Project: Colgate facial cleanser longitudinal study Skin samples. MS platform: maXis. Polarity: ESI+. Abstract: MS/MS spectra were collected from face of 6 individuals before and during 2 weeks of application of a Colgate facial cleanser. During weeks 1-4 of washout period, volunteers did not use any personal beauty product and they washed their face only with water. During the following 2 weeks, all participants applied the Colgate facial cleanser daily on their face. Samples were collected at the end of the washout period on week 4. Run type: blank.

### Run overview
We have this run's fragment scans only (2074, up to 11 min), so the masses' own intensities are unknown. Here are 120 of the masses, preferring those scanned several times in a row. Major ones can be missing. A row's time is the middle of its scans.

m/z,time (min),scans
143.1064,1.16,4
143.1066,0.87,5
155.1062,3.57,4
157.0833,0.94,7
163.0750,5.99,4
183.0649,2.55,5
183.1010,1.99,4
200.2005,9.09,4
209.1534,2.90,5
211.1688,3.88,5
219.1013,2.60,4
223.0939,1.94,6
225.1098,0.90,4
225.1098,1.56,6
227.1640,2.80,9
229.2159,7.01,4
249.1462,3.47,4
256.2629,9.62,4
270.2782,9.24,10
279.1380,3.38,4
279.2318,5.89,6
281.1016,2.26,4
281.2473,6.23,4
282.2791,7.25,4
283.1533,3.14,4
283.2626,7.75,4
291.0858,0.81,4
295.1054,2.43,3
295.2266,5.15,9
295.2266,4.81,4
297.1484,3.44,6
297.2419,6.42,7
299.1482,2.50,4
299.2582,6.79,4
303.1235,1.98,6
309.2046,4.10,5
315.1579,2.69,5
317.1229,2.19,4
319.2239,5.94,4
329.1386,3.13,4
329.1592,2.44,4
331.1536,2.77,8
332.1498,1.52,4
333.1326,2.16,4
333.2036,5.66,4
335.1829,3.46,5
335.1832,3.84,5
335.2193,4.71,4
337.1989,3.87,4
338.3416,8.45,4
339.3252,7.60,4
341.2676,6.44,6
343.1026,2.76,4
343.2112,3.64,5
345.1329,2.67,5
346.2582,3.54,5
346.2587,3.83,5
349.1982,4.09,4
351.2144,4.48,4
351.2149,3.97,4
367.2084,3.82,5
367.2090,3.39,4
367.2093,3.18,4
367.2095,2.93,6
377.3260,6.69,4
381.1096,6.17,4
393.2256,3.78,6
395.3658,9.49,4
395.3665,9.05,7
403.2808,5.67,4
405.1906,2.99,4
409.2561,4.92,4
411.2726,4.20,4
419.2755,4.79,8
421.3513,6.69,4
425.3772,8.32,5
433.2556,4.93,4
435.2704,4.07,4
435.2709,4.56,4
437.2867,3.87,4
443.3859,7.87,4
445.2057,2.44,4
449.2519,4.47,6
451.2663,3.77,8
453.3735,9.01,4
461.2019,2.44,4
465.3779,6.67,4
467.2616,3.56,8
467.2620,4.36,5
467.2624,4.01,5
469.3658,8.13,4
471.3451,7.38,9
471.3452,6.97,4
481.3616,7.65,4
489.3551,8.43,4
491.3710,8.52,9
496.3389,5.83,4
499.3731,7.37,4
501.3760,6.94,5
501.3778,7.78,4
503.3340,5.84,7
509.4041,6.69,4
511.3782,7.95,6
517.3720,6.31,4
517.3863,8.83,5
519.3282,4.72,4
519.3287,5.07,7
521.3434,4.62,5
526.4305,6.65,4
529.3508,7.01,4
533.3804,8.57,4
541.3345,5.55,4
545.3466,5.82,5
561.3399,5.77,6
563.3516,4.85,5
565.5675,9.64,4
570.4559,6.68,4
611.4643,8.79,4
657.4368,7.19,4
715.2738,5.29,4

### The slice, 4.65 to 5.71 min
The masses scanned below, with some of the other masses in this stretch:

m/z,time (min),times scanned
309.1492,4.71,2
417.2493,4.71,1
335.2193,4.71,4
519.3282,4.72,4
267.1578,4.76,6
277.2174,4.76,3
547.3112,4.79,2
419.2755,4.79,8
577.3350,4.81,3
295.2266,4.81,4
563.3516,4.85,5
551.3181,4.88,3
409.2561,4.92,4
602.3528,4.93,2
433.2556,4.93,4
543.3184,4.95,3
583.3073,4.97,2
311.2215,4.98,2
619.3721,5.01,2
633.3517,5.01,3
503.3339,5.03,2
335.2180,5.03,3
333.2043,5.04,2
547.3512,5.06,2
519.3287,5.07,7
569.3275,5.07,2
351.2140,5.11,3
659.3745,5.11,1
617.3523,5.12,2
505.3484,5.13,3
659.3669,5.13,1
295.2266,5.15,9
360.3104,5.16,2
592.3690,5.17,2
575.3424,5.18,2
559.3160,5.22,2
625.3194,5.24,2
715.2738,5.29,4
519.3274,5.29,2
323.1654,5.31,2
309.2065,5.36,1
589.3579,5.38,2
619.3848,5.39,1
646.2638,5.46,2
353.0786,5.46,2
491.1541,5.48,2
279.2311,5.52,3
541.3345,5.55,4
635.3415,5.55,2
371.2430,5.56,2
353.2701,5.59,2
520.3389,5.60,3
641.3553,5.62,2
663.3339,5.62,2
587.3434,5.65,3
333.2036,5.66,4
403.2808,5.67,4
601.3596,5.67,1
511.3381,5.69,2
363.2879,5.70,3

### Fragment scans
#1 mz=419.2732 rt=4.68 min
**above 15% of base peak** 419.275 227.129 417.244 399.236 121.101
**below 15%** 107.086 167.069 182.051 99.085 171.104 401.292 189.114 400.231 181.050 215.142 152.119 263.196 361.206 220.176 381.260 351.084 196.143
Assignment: By mass alone: 121.101 C9H13+, 107.086 C8H11+.

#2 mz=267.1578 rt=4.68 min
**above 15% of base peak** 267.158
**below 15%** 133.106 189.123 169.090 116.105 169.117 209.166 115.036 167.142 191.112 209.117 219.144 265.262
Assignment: Tentative composition C13H24NaO4+. This scan alone may not settle the call.

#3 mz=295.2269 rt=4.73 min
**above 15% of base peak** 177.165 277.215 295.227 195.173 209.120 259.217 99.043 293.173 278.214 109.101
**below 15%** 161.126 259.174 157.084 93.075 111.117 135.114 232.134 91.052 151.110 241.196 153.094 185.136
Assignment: Tentative composition C18H31O3+.

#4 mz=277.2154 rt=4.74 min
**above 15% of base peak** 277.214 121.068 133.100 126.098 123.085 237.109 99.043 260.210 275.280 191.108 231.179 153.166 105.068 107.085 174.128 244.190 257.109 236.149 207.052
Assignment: Tentative composition C18H29O2+. This scan alone may not settle the call.

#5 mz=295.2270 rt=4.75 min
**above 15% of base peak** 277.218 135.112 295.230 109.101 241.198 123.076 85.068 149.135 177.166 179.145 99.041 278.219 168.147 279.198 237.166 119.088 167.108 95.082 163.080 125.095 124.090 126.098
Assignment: Tentative composition C18H31O3+. Much of the strong signal is not assigned to this ion.

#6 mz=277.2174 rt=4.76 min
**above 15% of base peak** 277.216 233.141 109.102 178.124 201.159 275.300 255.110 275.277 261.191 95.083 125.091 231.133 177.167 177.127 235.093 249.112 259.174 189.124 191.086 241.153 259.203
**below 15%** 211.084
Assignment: Tentative composition C18H29O2+. This scan alone may not settle the call. Much of the strong signal is not assigned to this ion.

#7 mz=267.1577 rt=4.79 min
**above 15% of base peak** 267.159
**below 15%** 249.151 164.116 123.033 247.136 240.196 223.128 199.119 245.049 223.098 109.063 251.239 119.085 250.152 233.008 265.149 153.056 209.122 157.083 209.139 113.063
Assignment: Composition C15H23O4+; not identified further. This scan alone may not settle the call.

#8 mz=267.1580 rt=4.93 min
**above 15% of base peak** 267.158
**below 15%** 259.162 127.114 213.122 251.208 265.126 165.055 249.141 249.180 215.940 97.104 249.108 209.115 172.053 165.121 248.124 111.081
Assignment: Tentative composition C13H24NaO4+. This scan alone may not settle the call.

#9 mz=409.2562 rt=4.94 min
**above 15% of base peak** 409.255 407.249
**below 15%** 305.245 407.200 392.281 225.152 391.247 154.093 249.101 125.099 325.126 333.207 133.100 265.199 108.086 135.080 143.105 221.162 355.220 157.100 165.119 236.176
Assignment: Mass differences fit H2O to 391.247.

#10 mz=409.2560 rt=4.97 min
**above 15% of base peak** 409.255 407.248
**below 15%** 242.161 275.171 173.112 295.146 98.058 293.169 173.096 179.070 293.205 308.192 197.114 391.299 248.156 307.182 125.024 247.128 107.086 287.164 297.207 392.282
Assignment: By mass alone: 107.086 C8H11+.

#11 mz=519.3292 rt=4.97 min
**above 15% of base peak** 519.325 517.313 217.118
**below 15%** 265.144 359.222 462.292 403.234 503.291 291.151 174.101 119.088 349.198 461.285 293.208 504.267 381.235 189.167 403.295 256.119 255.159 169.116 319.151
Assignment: Tentative composition C28H48NaO7+. This scan alone may not settle the call.

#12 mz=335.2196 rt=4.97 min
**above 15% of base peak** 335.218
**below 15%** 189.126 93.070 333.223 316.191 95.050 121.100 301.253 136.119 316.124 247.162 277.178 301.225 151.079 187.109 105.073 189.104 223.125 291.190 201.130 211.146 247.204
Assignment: Tentative composition C18H32NaO4+. This scan alone may not settle the call.

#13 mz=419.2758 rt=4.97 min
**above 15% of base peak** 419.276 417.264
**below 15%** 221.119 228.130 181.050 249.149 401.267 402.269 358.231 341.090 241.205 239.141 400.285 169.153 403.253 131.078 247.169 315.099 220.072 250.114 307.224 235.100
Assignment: Tentative composition C25H39O5+. This scan alone may not settle the call.

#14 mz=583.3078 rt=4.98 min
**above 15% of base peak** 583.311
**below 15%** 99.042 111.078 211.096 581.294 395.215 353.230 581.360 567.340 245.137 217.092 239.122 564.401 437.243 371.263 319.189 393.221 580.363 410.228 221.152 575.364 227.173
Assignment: Composition C28H48NaO11+; not identified further. This ion alone may not settle the call.

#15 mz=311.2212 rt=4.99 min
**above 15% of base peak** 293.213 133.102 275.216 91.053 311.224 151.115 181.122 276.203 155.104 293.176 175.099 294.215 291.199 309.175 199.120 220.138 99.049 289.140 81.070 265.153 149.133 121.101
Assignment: C18H31O4+; most likely C18H30O4 as [M+H]+. No structure assigned. Much of the strong signal is not assigned to this ion.

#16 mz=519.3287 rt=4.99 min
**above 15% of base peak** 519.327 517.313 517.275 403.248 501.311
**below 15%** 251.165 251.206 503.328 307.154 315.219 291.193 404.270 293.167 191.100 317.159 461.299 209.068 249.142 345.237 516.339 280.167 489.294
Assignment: Tentative composition C28H48NaO7+. This scan alone may not settle the call.

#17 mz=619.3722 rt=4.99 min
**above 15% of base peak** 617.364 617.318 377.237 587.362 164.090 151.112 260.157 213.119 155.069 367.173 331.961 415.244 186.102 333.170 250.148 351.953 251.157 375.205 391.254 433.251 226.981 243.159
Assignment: By mass alone: 151.112 C10H15O+.

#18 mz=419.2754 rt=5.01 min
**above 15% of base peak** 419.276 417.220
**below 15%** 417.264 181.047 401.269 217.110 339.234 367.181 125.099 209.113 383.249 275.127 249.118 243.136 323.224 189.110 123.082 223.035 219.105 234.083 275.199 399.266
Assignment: Tentative composition C25H39O5+. This scan alone may not settle the call.

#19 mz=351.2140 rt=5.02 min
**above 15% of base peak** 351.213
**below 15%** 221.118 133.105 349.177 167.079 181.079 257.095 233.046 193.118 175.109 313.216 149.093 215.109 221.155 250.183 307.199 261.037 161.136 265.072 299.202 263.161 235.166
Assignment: Tentative composition C20H31O5+. This scan alone may not settle the call.

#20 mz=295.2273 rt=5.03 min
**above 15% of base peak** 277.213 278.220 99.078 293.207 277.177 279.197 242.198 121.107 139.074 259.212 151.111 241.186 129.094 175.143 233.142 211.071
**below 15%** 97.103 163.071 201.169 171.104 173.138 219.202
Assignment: Tentative composition C18H31O3+. Much of the strong signal is not assigned to this ion.

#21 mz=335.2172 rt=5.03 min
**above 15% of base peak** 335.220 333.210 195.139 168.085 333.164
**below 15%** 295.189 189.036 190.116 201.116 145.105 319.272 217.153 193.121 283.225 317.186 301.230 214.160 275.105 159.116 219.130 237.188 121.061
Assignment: Tentative composition C18H32NaO4+. This scan alone may not settle the call.

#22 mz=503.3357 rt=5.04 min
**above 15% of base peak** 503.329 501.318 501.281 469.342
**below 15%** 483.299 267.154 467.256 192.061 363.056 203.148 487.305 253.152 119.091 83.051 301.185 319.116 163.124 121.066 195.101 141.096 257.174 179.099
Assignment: Tentative composition C28H48NaO6+. This scan alone may not settle the call.

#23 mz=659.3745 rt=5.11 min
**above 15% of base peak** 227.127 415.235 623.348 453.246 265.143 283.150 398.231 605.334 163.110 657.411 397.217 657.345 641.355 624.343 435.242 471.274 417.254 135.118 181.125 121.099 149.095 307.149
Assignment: No annotation.

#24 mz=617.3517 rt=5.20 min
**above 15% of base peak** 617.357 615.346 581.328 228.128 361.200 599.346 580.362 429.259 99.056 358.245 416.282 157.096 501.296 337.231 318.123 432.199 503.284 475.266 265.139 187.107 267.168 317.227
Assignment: Mass differences fit 2 H2O to 581.328. By mass alone: 99.056 C4H7N2O+.

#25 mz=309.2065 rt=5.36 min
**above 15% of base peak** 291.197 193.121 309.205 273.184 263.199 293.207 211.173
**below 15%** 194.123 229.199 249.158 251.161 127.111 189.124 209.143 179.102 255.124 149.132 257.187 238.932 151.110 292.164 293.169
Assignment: Composition C18H29O4+; not identified further.
Fragment ions:
- m/z 309.205 C18H29O4+ precursor
- m/z 291.197 C18H27O3+ loss of H2O
- m/z 273.184 C18H25O2+ loss of 2 H2O
- m/z 263.199 C17H27O2+ loss of CH2O2
- m/z 193.121 C12H17O2+
- m/z 149.132 C11H17+
- m/z 127.111 C8H15O+

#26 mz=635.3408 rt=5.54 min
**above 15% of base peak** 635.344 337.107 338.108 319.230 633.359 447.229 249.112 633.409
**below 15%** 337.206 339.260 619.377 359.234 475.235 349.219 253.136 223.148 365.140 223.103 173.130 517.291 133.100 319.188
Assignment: Not annotated.

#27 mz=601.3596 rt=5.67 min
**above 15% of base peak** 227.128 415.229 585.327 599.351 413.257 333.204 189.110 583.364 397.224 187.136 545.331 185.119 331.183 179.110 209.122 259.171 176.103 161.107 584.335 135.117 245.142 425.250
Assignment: Mass differences fit NH3 to 584.335. By mass alone: 135.117 C10H15+.

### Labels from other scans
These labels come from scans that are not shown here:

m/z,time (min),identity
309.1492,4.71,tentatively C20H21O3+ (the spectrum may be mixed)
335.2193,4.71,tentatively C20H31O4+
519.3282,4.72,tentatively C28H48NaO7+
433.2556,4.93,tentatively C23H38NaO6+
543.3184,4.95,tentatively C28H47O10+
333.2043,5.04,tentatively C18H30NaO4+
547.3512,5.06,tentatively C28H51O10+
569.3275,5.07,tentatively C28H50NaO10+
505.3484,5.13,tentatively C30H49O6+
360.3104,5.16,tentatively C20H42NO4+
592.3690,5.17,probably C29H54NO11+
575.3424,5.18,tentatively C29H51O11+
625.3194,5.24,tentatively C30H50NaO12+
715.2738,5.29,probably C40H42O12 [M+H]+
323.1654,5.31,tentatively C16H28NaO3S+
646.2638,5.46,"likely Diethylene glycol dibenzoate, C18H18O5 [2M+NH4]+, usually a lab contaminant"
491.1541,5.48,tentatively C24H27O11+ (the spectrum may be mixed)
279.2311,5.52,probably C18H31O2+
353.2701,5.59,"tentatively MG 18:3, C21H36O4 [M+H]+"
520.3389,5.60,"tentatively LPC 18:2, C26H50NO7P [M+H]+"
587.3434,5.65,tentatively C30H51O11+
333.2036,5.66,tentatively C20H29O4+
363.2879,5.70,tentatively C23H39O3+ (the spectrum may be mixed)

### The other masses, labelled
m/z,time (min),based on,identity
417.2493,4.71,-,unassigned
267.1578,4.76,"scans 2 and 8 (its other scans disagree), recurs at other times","tentatively C13H24NaO4+ (perhaps background, or a peak's tail)"
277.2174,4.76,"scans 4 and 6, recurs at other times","tentatively C18H29O2+ (perhaps background, or a peak's tail)"
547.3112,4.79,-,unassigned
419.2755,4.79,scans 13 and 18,tentatively C25H39O5+
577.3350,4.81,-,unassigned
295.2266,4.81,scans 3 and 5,tentatively C18H31O3+
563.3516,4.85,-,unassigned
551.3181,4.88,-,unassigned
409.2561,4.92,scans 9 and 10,unassigned
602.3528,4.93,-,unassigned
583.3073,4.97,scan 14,probably C28H48NaO11+
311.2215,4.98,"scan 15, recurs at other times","probably C18H30O4 [M+H]+ (the spectrum may be mixed) (perhaps background, or a peak's tail)"
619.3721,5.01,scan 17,unassigned
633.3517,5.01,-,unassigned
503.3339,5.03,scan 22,tentatively C28H48NaO6+
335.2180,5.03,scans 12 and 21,tentatively C18H32NaO4+
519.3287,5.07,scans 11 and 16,tentatively C28H48NaO7+
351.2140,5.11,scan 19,tentatively C20H31O5+
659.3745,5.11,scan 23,unassigned
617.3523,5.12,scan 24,unassigned
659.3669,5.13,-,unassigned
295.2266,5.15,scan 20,tentatively C18H31O3+ (the spectrum may be mixed)
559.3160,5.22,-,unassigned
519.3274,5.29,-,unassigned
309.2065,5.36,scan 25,C18H29O4+
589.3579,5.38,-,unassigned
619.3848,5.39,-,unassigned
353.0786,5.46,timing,"probably [M+K]+ of the molecule that gives 646.2638 (likely Diethylene glycol dibenzoate), usually a lab contaminant"
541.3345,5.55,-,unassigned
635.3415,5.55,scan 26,unassigned
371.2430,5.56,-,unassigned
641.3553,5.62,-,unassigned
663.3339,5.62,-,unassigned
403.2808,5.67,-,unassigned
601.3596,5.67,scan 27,unassigned
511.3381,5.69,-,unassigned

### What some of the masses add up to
- At 5.46 min, 2 masses probably come from one molecule, likely Diethylene glycol dibenzoate (C18H18O5), usually a lab contaminant: 646.2638 [2M+NH4]+ and 353.0786 [M+K]+.